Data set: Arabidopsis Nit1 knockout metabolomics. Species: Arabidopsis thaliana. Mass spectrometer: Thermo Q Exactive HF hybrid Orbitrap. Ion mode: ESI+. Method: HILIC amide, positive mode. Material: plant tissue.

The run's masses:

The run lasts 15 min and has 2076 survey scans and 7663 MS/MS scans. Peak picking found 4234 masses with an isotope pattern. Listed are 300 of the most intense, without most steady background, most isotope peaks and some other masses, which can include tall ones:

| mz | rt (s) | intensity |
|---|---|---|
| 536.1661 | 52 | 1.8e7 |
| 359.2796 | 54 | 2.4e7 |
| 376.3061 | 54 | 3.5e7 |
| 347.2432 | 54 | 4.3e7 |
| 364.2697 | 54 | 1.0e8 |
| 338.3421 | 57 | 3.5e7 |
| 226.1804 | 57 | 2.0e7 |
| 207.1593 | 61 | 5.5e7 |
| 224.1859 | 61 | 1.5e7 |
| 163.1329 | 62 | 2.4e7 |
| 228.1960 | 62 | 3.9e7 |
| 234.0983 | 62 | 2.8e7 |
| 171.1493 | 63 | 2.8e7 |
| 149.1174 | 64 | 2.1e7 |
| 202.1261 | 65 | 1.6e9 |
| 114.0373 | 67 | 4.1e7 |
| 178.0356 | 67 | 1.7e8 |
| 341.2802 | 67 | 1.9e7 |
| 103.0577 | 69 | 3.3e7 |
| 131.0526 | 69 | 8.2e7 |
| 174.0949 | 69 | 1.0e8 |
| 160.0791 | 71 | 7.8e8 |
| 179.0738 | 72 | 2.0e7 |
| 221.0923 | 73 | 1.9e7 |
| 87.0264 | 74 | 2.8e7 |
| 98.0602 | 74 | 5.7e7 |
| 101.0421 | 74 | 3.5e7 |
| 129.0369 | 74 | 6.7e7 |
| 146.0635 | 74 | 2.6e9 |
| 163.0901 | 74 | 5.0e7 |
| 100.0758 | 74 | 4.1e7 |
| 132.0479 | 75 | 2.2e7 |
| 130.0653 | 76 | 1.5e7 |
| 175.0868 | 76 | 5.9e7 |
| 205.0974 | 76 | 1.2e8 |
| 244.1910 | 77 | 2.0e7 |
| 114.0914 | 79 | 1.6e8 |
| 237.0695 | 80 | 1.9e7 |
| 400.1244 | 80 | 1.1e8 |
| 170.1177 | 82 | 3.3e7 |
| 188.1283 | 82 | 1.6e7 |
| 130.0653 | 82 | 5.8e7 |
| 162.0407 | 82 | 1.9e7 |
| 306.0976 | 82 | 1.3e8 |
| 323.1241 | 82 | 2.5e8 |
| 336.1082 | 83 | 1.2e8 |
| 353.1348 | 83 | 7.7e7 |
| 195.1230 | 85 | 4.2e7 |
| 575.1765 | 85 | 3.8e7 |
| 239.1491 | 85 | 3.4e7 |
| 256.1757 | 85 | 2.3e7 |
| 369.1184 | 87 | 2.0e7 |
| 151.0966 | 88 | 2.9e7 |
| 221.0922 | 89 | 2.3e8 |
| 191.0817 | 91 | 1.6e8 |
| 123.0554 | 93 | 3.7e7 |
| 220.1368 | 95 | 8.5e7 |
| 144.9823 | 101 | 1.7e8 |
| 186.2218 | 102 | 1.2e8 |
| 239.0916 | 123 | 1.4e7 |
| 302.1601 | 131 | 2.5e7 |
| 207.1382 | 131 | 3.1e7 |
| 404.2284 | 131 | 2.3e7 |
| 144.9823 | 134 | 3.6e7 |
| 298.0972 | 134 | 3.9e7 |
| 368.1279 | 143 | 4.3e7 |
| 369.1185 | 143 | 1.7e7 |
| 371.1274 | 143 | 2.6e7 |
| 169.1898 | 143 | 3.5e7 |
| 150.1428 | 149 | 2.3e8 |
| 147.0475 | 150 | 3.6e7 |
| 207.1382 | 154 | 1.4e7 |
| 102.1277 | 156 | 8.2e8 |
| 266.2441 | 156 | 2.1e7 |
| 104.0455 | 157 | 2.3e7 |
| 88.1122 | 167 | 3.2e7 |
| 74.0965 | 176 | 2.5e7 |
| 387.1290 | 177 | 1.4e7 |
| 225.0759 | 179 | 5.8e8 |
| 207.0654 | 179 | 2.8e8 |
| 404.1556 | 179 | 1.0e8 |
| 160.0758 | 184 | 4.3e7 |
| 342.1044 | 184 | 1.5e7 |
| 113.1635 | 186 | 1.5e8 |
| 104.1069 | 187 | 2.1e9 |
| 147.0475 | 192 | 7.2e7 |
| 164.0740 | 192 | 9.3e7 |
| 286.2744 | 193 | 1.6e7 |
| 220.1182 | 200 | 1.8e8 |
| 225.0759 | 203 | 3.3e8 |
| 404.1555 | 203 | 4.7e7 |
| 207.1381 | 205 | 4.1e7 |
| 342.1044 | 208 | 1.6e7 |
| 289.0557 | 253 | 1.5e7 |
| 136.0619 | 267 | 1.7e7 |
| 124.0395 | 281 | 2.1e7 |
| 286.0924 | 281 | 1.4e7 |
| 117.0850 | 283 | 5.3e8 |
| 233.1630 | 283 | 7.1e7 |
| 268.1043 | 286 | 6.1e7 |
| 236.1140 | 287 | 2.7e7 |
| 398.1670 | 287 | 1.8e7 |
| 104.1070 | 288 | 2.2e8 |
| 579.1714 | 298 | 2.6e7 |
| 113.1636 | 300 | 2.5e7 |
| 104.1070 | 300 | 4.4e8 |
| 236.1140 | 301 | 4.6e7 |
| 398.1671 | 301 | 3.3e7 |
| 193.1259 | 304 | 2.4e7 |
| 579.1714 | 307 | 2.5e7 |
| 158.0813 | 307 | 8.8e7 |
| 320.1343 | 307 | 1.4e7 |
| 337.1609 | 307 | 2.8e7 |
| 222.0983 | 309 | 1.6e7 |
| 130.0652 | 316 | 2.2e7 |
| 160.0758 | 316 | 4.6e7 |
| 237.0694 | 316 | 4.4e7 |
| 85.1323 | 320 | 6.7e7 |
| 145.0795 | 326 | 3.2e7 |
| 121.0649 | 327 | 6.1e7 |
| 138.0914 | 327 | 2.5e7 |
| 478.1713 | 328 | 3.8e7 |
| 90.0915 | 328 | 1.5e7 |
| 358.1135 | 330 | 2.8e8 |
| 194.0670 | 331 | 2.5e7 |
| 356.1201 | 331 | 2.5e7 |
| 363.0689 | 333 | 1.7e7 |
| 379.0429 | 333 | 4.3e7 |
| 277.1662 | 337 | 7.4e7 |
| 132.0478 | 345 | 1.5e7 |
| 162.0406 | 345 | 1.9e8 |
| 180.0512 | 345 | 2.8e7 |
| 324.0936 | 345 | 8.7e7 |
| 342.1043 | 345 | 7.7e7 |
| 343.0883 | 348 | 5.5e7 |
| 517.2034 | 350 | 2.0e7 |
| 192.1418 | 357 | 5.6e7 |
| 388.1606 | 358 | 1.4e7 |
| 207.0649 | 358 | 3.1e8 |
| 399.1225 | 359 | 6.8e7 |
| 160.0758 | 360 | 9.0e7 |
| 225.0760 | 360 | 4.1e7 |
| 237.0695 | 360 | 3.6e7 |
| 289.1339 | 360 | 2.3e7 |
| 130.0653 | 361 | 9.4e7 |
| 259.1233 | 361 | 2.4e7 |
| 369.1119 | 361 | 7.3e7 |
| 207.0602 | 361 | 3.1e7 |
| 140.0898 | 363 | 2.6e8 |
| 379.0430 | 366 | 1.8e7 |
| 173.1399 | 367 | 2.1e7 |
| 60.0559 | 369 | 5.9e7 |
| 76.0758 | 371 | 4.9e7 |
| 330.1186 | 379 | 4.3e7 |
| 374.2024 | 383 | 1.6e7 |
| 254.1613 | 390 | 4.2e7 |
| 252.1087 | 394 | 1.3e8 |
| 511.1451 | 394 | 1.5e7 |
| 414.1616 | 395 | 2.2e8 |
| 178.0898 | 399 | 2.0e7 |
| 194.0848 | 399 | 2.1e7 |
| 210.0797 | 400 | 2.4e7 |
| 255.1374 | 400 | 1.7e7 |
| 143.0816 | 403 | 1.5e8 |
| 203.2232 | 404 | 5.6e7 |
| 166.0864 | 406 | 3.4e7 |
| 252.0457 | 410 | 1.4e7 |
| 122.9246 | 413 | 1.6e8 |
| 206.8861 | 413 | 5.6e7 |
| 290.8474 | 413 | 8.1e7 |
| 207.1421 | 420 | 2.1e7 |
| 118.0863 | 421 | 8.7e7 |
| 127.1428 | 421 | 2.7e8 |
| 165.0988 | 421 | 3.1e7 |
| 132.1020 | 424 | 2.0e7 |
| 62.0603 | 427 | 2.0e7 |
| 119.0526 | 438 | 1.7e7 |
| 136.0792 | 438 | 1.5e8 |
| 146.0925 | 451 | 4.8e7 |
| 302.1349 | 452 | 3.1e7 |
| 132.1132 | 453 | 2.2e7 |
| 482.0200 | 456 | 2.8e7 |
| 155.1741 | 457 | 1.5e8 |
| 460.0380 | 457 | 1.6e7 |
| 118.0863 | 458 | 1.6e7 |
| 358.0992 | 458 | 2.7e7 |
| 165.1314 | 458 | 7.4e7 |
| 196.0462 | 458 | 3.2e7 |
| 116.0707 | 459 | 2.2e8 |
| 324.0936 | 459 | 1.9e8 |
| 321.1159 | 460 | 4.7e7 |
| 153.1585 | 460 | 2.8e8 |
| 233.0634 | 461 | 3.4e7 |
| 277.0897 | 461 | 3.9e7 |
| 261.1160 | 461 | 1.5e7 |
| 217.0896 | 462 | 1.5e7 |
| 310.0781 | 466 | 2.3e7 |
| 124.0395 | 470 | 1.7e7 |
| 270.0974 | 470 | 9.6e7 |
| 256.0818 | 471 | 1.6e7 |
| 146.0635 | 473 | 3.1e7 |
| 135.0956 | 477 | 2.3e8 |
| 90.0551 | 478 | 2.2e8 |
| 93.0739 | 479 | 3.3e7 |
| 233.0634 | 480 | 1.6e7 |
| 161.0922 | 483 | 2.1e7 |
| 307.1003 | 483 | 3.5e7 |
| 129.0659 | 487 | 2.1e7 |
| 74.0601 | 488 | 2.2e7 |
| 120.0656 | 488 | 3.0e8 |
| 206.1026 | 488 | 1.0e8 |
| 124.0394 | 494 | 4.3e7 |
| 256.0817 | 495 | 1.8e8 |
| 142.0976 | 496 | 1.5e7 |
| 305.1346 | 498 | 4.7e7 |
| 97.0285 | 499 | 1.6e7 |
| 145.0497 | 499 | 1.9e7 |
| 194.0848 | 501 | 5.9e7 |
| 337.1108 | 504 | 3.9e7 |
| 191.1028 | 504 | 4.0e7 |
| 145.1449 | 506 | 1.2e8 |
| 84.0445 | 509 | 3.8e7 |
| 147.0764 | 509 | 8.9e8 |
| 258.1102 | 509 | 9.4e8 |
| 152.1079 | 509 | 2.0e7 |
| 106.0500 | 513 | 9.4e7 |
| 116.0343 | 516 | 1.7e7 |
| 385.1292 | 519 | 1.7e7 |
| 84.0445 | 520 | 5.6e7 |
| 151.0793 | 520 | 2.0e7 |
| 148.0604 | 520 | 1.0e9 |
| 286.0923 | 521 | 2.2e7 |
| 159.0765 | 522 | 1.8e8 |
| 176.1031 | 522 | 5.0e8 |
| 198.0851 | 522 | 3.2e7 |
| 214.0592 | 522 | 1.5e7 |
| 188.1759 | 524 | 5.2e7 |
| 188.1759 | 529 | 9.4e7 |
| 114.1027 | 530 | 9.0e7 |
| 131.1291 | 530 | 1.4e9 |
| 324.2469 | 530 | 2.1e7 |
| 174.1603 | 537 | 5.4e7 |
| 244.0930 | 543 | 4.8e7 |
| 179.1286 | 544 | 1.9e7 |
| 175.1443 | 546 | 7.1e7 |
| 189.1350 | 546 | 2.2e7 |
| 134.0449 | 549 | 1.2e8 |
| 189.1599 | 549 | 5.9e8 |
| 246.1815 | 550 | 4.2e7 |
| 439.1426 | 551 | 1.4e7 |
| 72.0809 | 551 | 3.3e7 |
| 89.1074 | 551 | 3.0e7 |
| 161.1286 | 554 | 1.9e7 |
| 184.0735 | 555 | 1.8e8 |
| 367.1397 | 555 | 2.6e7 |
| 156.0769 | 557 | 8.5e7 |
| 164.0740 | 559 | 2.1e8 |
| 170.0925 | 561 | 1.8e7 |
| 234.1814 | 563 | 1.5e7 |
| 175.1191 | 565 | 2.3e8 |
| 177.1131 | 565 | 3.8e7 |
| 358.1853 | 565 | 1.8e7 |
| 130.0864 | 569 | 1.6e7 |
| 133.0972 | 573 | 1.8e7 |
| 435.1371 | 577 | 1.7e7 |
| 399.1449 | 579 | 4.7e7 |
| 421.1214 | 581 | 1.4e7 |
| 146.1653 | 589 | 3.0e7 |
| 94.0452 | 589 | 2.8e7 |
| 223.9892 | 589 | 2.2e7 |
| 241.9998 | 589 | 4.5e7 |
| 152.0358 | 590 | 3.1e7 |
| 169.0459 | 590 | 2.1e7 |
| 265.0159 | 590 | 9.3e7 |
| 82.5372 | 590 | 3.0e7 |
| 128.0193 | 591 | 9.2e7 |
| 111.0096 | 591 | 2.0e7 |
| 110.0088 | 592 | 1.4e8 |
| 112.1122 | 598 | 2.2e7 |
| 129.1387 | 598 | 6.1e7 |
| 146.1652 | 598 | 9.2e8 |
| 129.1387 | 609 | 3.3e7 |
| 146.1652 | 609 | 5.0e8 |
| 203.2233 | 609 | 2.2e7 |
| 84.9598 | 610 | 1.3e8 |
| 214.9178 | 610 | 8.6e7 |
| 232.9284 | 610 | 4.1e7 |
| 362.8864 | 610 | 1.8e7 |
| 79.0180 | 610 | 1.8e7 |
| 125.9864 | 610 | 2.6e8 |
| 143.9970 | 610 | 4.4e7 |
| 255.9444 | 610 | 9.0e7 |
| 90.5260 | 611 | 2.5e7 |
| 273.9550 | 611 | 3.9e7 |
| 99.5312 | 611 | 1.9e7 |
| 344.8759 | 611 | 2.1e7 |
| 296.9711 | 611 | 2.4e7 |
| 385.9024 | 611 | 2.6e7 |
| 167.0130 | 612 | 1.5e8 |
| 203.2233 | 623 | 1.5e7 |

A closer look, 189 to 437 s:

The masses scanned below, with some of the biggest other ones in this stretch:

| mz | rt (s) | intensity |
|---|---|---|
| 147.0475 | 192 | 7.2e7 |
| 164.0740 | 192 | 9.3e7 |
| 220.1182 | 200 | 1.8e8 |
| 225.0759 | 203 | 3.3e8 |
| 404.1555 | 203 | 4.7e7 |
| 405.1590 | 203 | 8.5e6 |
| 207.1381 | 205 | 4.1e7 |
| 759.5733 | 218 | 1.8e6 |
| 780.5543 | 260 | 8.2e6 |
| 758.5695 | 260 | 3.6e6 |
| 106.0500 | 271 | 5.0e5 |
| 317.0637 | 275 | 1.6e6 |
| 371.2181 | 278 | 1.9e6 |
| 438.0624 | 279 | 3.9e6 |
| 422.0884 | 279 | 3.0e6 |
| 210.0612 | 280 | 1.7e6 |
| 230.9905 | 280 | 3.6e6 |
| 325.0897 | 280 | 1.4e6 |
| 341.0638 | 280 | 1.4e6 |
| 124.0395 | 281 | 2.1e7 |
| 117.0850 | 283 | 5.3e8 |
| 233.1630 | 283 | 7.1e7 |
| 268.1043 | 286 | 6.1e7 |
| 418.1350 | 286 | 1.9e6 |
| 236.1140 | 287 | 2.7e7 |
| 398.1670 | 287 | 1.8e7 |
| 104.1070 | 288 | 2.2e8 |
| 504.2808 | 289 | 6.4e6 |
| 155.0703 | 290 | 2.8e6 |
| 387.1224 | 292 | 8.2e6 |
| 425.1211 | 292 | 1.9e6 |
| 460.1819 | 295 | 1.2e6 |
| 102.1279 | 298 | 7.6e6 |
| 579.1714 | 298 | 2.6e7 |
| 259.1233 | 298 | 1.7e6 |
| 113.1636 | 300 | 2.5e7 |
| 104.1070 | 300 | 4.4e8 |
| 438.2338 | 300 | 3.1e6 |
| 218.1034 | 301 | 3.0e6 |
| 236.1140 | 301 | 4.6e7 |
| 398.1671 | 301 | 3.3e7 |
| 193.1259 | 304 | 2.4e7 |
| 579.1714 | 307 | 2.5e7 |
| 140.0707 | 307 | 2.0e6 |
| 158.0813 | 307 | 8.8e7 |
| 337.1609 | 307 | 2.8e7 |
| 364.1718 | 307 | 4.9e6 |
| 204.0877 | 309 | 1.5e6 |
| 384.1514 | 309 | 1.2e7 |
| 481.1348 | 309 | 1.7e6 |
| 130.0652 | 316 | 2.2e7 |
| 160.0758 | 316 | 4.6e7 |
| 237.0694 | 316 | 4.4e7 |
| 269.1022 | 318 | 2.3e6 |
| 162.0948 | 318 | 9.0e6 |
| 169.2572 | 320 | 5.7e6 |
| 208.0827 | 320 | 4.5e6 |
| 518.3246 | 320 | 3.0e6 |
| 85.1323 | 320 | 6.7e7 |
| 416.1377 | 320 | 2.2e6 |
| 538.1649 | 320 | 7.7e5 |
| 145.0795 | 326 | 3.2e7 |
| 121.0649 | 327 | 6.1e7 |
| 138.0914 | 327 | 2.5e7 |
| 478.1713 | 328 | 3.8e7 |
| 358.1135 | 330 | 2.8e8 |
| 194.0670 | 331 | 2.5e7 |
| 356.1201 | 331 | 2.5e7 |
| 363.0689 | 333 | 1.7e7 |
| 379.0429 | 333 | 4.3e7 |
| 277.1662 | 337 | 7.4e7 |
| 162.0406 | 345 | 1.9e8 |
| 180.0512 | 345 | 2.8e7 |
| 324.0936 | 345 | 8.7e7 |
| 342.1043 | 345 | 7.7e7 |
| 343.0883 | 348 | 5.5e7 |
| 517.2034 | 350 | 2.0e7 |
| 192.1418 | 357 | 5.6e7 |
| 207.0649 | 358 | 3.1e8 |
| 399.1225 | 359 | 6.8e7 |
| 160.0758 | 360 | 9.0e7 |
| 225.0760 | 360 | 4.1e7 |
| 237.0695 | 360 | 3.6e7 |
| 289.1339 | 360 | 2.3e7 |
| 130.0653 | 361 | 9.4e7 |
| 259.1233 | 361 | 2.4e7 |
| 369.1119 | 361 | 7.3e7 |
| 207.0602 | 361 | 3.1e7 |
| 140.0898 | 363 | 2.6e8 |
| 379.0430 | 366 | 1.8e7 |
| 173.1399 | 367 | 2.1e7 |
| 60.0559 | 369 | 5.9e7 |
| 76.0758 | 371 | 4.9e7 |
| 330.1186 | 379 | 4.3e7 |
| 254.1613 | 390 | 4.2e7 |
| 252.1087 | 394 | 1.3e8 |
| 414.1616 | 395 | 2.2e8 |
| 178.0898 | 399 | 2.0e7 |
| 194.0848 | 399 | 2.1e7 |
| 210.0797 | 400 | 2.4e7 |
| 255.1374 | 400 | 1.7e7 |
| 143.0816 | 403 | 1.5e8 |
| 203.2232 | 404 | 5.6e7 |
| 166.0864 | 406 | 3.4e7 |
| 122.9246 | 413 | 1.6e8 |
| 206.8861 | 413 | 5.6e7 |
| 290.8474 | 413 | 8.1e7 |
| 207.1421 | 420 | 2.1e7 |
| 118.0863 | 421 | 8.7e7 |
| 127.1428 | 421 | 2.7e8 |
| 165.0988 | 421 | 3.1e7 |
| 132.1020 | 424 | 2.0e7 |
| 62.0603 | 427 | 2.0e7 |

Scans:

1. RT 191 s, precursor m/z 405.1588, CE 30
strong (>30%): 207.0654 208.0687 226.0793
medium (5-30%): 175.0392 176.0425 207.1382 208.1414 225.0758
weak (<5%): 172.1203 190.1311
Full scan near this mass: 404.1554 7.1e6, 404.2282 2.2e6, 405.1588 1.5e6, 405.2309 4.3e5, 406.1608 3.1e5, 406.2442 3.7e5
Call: Ion formula C17H26NO10+; adduct and structure open. The selected precursor is its M+1 isotope peak.

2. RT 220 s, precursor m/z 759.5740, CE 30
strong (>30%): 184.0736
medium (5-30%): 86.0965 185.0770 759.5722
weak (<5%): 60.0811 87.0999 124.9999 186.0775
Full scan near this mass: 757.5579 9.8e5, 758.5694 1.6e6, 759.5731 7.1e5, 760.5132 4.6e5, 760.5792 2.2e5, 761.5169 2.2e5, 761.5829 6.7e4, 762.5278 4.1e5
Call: A weak lead: PC 34:2, C42H80NO8P, [M+H]+. The selected precursor is its M+1 isotope peak.

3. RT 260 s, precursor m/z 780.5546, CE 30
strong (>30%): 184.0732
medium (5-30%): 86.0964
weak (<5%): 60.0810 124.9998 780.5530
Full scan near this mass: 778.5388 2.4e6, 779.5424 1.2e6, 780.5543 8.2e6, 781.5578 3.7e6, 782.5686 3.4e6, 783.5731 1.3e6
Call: Best ion formula, uncertain: C42H80NNaO8P+. Another ion of the same compound would help confirm this.
Peaks: 86.0964: C5H12N+ | 780.5530: C42H80NNaO8P+ (precursor)

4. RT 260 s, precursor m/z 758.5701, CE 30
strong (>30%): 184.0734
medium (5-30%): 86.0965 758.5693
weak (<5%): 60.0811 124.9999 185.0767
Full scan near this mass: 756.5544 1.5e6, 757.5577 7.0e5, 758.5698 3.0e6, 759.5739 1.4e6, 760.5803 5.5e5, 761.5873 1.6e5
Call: Lipid: PC 34:2 (C42H80NO8P, [M+H]+).
Peaks: 86.0965: C5H12N+ | 184.0734: C5H15NO4P+ | 758.5693: C42H81NO8P+ (precursor)

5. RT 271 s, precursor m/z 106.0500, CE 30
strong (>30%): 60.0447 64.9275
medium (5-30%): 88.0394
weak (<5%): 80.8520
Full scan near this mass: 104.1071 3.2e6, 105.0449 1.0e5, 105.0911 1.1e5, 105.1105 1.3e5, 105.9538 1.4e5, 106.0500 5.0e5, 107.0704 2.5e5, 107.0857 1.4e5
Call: Ion C3H8NO3+, likely [M+H]+ of C3H7NO3; structure open. Much of the strong signal is not assigned to this ion.

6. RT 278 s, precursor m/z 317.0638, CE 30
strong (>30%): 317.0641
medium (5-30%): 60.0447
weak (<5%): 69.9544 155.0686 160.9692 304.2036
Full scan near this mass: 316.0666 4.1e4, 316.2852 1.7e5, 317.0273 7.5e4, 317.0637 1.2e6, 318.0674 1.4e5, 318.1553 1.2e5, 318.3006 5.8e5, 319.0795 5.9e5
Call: Ion formula C11H18KO8+; adduct and structure open. Another ion of the same compound would help confirm this.

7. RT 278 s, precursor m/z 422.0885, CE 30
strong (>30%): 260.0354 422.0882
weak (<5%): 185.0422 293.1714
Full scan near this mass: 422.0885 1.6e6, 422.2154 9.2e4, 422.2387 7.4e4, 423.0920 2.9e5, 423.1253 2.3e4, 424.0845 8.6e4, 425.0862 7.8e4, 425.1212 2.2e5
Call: Ion C17H21NNaO8S+, likely [M+Na]+ of C17H21NO8S; structure open. Another ion of the same compound would help confirm this.
Peaks: 260.0354: C11H11NNaO3S+ | 422.0882: C17H21NNaO8S+ (precursor)

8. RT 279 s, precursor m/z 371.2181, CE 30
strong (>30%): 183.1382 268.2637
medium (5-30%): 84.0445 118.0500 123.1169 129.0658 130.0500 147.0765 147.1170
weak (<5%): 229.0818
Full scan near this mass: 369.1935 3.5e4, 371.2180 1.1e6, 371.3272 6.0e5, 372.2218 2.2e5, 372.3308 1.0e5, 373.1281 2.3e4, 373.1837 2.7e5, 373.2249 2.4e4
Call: Ion C18H31N2O6+, likely [M+H]+ of C18H30N2O6; structure open. Much of the strong signal is not assigned to this ion.

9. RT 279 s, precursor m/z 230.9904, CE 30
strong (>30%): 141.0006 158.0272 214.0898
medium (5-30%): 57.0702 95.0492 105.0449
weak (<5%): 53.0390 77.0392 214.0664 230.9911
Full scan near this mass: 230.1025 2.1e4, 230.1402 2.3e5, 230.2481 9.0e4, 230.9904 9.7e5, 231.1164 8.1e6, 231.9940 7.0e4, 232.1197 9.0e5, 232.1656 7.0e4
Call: No annotation. The spectrum may be mixed.

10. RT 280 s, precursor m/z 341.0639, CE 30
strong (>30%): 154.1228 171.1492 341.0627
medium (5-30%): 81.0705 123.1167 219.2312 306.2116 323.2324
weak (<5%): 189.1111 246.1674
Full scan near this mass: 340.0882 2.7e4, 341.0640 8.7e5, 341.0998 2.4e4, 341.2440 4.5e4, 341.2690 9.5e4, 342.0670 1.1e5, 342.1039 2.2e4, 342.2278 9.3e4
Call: Best ion formula, uncertain: C13H18KO8+. Another ion of the same compound would help confirm this. Much of the strong signal is not assigned to this ion.

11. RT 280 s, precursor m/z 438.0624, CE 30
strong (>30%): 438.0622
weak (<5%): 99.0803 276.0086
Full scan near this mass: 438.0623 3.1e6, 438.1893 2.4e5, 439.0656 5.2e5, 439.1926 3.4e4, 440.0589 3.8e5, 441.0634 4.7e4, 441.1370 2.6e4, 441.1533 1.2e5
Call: Comes out with scan 7, and together they fit one molecule, C17H21NO8S, as [M+Na]+ there and [M+K]+ here. The ion is then C17H21KNO8S+.
Peaks: 99.0803: C6H11O+ | 276.0086: C11H11KNO3S+ | 438.0622: C17H21KNO8S+ (precursor)

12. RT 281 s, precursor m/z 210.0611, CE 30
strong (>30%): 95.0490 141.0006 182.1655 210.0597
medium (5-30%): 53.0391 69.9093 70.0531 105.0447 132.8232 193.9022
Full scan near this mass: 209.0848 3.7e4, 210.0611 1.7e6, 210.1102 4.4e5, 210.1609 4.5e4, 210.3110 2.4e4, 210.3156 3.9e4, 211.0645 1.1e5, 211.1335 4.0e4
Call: Unknown.

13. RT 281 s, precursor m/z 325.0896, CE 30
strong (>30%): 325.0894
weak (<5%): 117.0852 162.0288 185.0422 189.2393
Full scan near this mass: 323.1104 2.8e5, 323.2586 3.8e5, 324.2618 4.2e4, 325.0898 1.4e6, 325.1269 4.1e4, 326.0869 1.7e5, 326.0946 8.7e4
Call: Best ion formula, uncertain: C13H18NaO8+. This scan alone may not settle the call.

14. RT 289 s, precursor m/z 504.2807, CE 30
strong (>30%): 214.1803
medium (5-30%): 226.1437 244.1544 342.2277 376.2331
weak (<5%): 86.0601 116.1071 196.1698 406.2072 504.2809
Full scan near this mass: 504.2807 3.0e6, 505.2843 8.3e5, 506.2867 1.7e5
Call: Best ion formula, uncertain: C24H42NO10+.
Peaks: 214.1803: C12H24NO2+ | 226.1437: C12H20NO3+ | 244.1544: C12H22NO4+ | 342.2277: C18H32NO5+ | 376.2331: C18H34NO7+ | 504.2809: C24H42NO10+ (precursor)

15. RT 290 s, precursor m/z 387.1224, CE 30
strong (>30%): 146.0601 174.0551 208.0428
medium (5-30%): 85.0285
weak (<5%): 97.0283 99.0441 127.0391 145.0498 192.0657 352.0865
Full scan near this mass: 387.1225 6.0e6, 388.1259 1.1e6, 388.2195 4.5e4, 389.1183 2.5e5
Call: Ion formula C16H23N2O7S+; adduct and structure open.
Peaks: 85.0285: C4H5O2+ | 146.0601: C9H8NO+ | 174.0551: C10H8NO2+ | 208.0428: C10H10NO2S+

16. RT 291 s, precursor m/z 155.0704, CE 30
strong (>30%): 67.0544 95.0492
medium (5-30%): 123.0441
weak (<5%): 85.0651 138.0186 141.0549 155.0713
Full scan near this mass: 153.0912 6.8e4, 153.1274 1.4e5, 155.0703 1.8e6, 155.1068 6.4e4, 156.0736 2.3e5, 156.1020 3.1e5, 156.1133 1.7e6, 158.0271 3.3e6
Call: Ion formula C8H11O3+; adduct and structure open.
Peaks: 67.0544: C5H7+ | 95.0492: C6H7O+ | 123.0441: C7H7O2+ | 155.0713: C8H11O3+ (precursor)

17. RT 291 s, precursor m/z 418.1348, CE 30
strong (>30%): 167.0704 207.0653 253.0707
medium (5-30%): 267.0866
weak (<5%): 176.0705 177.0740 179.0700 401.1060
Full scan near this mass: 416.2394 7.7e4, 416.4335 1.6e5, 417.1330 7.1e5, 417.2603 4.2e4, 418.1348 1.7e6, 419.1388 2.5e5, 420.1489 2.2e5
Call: Ion C17H24NO11+, likely [M+NH4]+ of C17H20O11; structure open.
Peaks: 167.0704: C9H11O3+ | 207.0653: C11H11O4+ | 253.0707: C12H13O6+ | 267.0866: C13H15O6+

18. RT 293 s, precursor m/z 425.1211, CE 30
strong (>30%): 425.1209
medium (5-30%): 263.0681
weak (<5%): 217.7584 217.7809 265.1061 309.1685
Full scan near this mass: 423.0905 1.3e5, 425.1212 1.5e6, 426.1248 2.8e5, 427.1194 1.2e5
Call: Ion C18H26KO9+, likely [M+K]+ of C18H26O9; structure open. Another ion of the same compound would help confirm this.
Peaks: 263.0681: C12H16KO4+ | 425.1209: C18H26KO9+ (precursor)

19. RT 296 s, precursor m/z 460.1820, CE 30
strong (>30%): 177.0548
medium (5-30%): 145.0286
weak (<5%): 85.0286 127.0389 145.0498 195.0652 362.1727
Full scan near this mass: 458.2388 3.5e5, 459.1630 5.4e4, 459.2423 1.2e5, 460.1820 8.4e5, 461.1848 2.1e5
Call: Ion C20H30NO11+, likely [M+NH4]+ of C20H26O11; structure open. Likely class: Cinnamic acids and derivatives.
Peaks: 145.0286: C9H5O2+ | 177.0548: C10H9O3+

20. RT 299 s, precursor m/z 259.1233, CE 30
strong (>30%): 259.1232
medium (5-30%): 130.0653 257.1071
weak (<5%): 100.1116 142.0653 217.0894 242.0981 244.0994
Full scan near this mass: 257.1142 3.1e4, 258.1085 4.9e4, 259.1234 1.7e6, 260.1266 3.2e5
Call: Ion formula C18H15N2+; adduct and structure open.
Peaks: 130.0653: C9H8N+ | 142.0653: C10H8N+ | 244.0994: C17H12N2+• | 259.1232: C18H15N2+ (precursor)

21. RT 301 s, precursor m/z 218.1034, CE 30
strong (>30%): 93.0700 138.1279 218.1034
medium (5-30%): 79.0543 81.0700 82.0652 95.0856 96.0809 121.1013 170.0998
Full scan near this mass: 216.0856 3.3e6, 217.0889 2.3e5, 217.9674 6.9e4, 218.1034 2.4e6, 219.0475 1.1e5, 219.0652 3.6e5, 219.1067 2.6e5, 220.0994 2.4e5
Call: Ion C10H20NS2+, likely [M+H]+ of C10H19NS2; structure open.
Peaks: 79.0543: C6H7+ | 81.0700: C6H9+ | 82.0652: C5H8N+ | 93.0700: C7H9+ | 95.0856: C7H11+ | 96.0809: C6H10N+ | 121.1013: C9H13+ | 138.1279: C9H16N+ | 170.0998: C9H16NS+ | 218.1034: C10H20NS2+ (precursor)

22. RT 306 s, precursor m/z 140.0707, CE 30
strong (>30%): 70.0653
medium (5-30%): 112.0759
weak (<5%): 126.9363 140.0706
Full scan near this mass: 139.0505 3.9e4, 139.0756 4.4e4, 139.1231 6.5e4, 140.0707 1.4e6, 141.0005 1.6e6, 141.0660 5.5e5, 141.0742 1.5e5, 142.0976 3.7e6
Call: Ion formula C7H10NO2+; adduct and structure open. May be an in-source fragment.
Peaks: 70.0653: C4H8N+ | 112.0759: C6H10NO+ | 140.0706: C7H10NO2+ (precursor)

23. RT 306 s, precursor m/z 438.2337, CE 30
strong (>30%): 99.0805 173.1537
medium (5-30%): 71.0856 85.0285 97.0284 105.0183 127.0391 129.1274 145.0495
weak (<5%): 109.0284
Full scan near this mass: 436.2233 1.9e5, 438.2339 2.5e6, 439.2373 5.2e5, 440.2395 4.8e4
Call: Ion C19H36NO10+, likely [M+NH4]+ of C19H32O10; structure open.
Peaks: 71.0856: C5H11+ | 85.0285: C4H5O2+ | 97.0284: C5H5O2+ | 99.0805: C6H11O+ | 105.0183: C3H5O4+ | 127.0391: C6H7O3+ | 129.1274: C8H17O+ | 145.0495: C6H9O4+ | 173.1537: C10H21O2+

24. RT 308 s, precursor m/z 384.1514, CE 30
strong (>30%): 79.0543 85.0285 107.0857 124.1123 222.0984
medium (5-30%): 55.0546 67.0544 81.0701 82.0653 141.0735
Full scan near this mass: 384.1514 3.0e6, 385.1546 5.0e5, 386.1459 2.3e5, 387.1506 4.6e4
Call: Tentatively CSCCCCCCCC(=NO)SC1OC(CO)C(O)C(O)C1O (C15H29NO6S2, [M+H]+).
Peaks: 55.0546: C4H7+ | 67.0544: C5H7+ | 79.0543: C6H7+ | 81.0701: C6H9+ | 82.0653: C5H8N+ | 85.0285: C4H5O2+ | 107.0857: C8H11+ | 124.1123: C8H14N+ | 141.0735: C8H13S+ | 222.0984: C9H20NOS2+
Ranked candidates for C15H29NO6S2 [M+H]+: CSCCCCCCCC(=NO)SC1OC(CO)C(O)C(O)C1O (0.50) | something else (0.50)

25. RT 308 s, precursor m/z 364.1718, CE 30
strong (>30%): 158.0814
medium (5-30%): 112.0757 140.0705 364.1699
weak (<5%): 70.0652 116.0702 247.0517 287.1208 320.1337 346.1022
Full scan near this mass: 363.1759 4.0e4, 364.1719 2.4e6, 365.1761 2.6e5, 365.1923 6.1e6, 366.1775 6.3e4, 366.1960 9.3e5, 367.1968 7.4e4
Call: Formula C14H25N3O8 ([M+H]+), rings plus double bonds: 4. No structure assigned.
Peaks: 112.0757: C6H10NO+ | 140.0705: C7H10NO2+ | 158.0814: C7H12NO3+ | 364.1699: C14H26N3O8+ (precursor)

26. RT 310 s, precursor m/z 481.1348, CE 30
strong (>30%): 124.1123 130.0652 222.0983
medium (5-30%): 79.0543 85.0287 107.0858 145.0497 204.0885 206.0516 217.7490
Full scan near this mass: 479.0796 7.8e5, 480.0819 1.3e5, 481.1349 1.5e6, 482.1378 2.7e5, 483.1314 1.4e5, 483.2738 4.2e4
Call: [M+NH4]+ of C15H29NO9S3; probably 7-methylthioheptyl glucosinolate, CSCCCCCCCC(=NOS(=O)(=O)O)SC1OC(CO)C(O)C(O)C1O or a near isomer. Likely class: Organooxygen compounds.
Peaks: 79.0543: C6H7+ | 85.0287: C4H5O2+ | 107.0858: C8H11+ | 124.1123: C8H14N+ | 130.0652: C9H8N+ | 145.0497: C6H9O4+ | 204.0885: C9H18NS2+
Ranked candidates for C15H29NO9S3 [M+NH4]+: 7-methylthioheptyl glucosinolate, CSCCCCCCCC(=NOS(=O)(=O)O)SC1OC(CO)C(O)C(O)C1O (0.49) | something else (0.51)

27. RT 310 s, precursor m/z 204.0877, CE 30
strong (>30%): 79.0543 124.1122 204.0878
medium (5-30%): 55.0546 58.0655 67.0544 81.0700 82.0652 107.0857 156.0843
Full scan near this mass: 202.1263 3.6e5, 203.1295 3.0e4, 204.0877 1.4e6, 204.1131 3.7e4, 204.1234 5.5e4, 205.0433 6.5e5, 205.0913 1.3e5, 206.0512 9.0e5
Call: Ranked ion formulas (unconfirmed): C9H18NS2+ 0.82. The first would be C9H17NS2 as [M+H]+. If C9H18NS2+: fragment formulas: 156.0843 C8H14NS+, 124.1122 C8H14N+, 107.0857 C8H11+, 82.0652 C5H8N+, 81.0700 C6H9+, 79.0543 C6H7+, 67.0544 C5H7+, 58.0655 C3H8N+, 55.0546 C4H7+.

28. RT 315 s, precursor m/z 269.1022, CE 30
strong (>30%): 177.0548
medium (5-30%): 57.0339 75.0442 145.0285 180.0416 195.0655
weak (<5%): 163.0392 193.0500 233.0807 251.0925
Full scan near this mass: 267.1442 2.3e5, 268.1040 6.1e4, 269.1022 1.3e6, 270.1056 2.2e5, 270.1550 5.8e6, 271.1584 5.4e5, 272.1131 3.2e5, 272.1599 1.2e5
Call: Ion formula C13H17O6+; adduct and structure open. Likely class: Cinnamic acids and derivatives.
Peaks: 57.0339: C3H5O+ | 75.0442: C3H7O2+ | 145.0285: C9H5O2+ | 177.0548: C10H9O3+ | 195.0655: C10H11O4+

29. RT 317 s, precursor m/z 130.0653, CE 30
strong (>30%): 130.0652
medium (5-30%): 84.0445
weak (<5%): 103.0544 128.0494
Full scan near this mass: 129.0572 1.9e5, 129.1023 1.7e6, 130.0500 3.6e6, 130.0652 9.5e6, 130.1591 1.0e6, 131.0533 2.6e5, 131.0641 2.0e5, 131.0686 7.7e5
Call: Best ion formula, uncertain: C9H8N+. May be an in-source fragment.

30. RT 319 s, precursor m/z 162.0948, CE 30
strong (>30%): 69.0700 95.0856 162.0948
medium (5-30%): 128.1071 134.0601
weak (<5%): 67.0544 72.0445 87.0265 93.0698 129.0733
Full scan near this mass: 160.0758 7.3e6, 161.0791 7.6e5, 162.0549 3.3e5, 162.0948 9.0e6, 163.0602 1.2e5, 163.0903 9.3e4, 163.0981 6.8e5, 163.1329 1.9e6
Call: Ion formula C7H16NOS+; adduct and structure open.
Peaks: 67.0544: C5H7+ | 69.0700: C5H9+ | 72.0445: C3H6NO+ | 87.0265: C4H7S+ | 93.0698: C7H9+ | 95.0856: C7H11+ | 128.1071: C7H14NO+ | 162.0948: C7H16NOS+ (precursor)

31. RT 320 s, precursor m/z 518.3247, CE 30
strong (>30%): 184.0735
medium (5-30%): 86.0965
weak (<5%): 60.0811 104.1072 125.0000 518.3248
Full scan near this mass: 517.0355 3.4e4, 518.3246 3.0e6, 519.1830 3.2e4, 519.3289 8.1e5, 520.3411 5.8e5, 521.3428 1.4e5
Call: Ion C26H49NO7P+, likely [M+H]+ of C26H48NO7P; structure open. Likely class: Glycerophospholipids.
Peaks: 86.0965: C5H12N+ | 184.0735: C5H15NO4P+ | 518.3248: C26H49NO7P+ (precursor)

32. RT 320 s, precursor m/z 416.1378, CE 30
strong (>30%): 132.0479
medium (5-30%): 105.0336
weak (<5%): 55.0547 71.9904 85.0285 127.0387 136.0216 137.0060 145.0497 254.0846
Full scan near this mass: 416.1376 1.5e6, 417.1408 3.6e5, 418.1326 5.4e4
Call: Ion formula C18H26NO8S+; adduct and structure open.
Peaks: 71.9904: C2H2NS+ | 85.0285: C4H5O2+ | 105.0336: C7H5O+ | 132.0479: C5H10NOS+ | 254.0846: C12H16NO3S+

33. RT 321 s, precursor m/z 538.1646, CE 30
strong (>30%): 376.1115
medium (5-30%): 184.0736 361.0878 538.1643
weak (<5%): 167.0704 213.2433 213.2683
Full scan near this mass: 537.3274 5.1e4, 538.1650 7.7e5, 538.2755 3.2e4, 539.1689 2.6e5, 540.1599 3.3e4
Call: Ranked ion formulas (unconfirmed): C27H28N3O7S+ 0.35. Mass differences fit C6H10O5 to 376.1115.

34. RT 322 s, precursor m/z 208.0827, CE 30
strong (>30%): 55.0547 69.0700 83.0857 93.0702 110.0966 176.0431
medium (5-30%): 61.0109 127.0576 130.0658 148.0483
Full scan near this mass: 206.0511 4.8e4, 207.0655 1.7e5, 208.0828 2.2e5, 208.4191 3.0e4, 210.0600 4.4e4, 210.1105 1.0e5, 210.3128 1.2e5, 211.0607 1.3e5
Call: Ion C8H18NOS2+, likely [M+H]+ of C8H17NOS2; structure open.
Peaks: 55.0547: C4H7+ | 61.0109: C2H5S+ | 69.0700: C5H9+ | 83.0857: C6H11+ | 93.0702: C7H9+ | 110.0966: C7H12N+ | 127.0576: C7H11S+
Ranked candidates for C8H17NOS2 [M+H]+: N-hydroxy-7-methylsulfanylheptanethioamide, CSCCCCCCC(S)=NO (in silico) (0.07) | CSCCCCCCC(=N)SO (in silico) (0.05) | something else (0.88)

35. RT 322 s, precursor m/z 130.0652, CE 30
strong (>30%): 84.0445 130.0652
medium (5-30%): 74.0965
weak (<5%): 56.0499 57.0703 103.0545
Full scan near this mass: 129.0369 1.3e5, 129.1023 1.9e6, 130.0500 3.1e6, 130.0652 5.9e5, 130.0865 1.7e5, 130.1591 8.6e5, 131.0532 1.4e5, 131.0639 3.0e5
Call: Best ion formula, uncertain: C9H8N+. This scan alone may not settle the call. The spectrum may be mixed.

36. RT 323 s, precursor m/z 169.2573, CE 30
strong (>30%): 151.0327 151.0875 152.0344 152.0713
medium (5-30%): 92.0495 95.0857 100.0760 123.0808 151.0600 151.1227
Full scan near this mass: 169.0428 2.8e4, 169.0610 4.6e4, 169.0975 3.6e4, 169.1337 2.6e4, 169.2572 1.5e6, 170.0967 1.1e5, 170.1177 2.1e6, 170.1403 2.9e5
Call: No confident match or formula.

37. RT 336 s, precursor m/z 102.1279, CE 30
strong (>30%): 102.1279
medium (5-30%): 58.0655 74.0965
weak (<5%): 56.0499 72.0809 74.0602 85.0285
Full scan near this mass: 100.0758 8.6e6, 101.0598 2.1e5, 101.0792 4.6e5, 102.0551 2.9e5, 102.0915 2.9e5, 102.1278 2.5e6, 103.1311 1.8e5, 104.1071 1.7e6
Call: Ion formula C6H16N+; adduct and structure open. Likely class: Organonitrogen compounds.
Peaks: 58.0655: C3H8N+ | 72.0809: C4H10N+ | 74.0965: C4H12N+ | 102.1279: C6H16N+ (precursor)

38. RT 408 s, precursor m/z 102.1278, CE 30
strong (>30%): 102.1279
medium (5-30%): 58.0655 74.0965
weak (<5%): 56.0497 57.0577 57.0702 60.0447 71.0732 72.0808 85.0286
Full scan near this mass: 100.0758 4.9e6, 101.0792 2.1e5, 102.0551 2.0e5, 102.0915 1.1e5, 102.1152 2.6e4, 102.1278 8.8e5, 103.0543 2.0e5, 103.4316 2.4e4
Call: Ion formula C6H16N+; adduct and structure open. Likely class: Organonitrogen compounds.
Peaks: 57.0702: C4H9+ | 58.0655: C3H8N+ | 72.0808: C4H10N+ | 74.0965: C4H12N+ | 102.1279: C6H16N+ (precursor)

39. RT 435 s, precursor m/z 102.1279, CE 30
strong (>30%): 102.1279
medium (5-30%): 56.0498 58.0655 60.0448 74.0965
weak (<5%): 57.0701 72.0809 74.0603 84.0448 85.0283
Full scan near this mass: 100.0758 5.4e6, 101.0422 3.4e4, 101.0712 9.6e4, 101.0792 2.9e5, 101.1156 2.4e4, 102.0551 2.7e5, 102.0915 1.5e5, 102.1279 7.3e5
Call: Ion C6H16N+, likely [M+H]+ of C6H15N; structure open. Likely class: Organonitrogen compounds.
Peaks: 57.0701: C4H9+ | 58.0655: C3H8N+ | 72.0809: C4H10N+ | 74.0965: C4H12N+ | 102.1279: C6H16N+ (precursor)
Ranked candidates for C6H15N [M+H]+: Triethylamine, CCN(CC)CC (0.42) | something else (0.58)

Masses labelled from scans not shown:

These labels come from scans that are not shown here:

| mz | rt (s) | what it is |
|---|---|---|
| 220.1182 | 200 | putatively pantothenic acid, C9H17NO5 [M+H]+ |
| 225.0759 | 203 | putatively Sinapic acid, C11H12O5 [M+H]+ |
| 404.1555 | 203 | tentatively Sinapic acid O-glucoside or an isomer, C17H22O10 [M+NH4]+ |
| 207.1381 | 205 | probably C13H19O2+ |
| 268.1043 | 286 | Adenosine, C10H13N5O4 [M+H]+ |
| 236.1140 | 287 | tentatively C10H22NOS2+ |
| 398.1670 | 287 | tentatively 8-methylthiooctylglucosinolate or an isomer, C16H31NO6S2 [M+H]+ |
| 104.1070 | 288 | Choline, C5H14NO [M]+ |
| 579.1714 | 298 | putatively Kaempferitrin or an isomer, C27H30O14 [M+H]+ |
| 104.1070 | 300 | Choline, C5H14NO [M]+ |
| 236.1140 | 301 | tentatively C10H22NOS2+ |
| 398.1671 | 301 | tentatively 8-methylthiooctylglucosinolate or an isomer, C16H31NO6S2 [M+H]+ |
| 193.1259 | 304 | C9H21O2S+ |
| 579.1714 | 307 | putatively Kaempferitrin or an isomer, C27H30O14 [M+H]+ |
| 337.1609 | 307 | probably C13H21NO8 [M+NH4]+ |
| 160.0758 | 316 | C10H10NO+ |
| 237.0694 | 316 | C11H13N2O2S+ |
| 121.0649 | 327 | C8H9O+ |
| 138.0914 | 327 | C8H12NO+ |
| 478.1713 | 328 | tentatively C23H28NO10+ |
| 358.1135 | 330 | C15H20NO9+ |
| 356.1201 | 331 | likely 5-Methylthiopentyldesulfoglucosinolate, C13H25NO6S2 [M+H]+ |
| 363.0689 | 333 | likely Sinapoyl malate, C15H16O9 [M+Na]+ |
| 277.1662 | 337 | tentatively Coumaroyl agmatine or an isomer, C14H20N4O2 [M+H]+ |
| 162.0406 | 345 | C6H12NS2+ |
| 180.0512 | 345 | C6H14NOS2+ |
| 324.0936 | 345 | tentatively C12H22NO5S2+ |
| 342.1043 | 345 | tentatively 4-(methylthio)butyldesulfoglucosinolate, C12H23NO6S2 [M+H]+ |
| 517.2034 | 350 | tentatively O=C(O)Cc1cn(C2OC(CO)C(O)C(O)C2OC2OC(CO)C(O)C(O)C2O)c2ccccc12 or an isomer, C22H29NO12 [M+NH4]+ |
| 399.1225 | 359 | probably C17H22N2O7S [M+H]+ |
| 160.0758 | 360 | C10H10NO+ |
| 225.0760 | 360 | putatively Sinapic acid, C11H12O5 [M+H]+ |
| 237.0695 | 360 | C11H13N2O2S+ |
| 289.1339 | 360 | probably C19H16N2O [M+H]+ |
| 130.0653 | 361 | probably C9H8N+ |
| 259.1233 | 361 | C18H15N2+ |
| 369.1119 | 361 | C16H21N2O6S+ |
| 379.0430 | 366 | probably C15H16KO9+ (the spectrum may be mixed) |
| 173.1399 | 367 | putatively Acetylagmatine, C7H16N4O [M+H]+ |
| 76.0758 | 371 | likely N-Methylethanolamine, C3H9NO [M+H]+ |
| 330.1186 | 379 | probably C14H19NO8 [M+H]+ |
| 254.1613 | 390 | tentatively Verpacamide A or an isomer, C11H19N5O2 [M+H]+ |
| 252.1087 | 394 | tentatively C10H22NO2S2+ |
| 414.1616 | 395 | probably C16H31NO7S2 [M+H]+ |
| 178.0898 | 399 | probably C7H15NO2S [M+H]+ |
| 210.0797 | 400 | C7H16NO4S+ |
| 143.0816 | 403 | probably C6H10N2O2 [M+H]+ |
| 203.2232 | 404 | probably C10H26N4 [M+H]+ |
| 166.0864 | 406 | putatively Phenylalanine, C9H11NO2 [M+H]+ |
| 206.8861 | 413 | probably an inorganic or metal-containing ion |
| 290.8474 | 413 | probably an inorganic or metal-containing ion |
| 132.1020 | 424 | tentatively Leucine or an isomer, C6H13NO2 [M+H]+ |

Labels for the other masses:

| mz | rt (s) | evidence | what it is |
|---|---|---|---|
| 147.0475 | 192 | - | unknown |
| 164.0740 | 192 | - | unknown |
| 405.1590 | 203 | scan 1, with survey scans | probably an isotope peak of 404.1555 |
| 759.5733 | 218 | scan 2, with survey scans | probably an isotope peak of 758.5695 |
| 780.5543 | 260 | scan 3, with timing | probably [M+Na]+ of the molecule that gives 758.5695 (PC 34:2) |
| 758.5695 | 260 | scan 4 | PC 34:2, C42H80NO8P [M+H]+ |
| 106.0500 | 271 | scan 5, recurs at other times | probably C3H7NO3 [M+H]+ (the spectrum may be mixed) (perhaps background, or a peak's tail) |
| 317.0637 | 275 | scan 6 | probably C11H18KO8+ |
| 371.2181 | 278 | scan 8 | probably C18H30N2O6 [M+H]+ (the spectrum may be mixed) |
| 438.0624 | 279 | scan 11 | probably C17H21NO8S [M+K]+ |
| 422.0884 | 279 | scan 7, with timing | probably [M+Na]+ of the molecule that gives 438.0624 (C17H21NO8S) |
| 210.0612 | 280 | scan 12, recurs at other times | unknown (perhaps background, or a peak's tail) |
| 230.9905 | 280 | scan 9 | unknown |
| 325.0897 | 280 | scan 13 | tentatively C13H18NaO8+ |
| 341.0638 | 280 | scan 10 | tentatively C13H18KO8+ (the spectrum may be mixed) |
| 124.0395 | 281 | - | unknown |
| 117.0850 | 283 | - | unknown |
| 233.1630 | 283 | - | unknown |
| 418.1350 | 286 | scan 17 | probably C17H20O11 [M+NH4]+ |
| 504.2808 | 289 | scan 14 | tentatively C24H42NO10+ |
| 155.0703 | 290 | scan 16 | C8H11O3+ |
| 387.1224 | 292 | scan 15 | C16H23N2O7S+ |
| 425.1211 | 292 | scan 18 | probably C18H26O9 [M+K]+ |
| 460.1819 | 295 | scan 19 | probably C20H26O11 [M+NH4]+ |
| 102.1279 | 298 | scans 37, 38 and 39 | probably C6H15N [M+H]+ |
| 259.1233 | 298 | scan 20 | C18H15N2+ |
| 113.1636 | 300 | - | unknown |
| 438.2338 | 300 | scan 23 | probably C19H32O10 [M+NH4]+ |
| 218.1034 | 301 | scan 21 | probably C10H19NS2 [M+H]+ |
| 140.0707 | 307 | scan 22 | C7H10NO2+ |
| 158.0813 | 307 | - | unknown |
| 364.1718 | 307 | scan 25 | probably C14H25N3O8 [M+H]+ |
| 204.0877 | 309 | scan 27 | unknown |
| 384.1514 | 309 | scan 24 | tentatively CSCCCCCCCC(=NO)SC1OC(CO)C(O)C(O)C1O, C15H29NO6S2 [M+H]+ |
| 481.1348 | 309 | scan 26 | likely 7-methylthioheptyl glucosinolate or an isomer, C15H29NO9S3 [M+NH4]+ |
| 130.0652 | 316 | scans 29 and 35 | tentatively C9H8N+ |
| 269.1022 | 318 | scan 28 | C13H17O6+ |
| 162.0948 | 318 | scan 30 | C7H16NOS+ |
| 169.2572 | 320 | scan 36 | unknown |
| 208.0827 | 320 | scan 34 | probably C8H17NOS2 [M+H]+ |
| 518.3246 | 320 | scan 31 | probably C26H48NO7P [M+H]+ |
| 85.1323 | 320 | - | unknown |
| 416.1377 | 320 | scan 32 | C18H26NO8S+ |
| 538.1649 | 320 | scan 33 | unknown |
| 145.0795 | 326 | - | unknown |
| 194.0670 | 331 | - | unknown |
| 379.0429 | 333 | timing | probably [M+K]+ of the molecule that gives 363.0689 (likely Sinapoyl malate) |
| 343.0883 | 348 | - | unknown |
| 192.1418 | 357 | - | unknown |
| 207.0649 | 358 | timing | probably [M+H-H2O]+ of the molecule that gives 225.0760 (putatively Sinapic acid) |
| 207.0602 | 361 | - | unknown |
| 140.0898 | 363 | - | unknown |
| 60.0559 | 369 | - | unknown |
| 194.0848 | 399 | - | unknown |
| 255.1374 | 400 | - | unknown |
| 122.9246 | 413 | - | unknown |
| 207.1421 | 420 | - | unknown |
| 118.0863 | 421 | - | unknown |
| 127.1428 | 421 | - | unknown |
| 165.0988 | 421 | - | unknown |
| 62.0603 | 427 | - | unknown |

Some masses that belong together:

- At 260 s, 2 masses probably come from one molecule, PC 34:2 (C42H80NO8P): 758.5695 [M+H]+ and 780.5543 [M+Na]+.
- At 279 s, 2 masses probably come from one molecule, C17H21NO8S: 438.0624 [M+K]+ and 422.0884 [M+Na]+.
- At 333 s, 2 masses probably come from one molecule, likely Sinapoyl malate (C15H16O9): 363.0689 [M+Na]+ and 379.0429 [M+K]+.
- At 360 s, 2 masses probably come from one molecule, putatively Sinapic acid (C11H12O5): 225.0760 [M+H]+ and 207.0649 [M+H-H2O]+.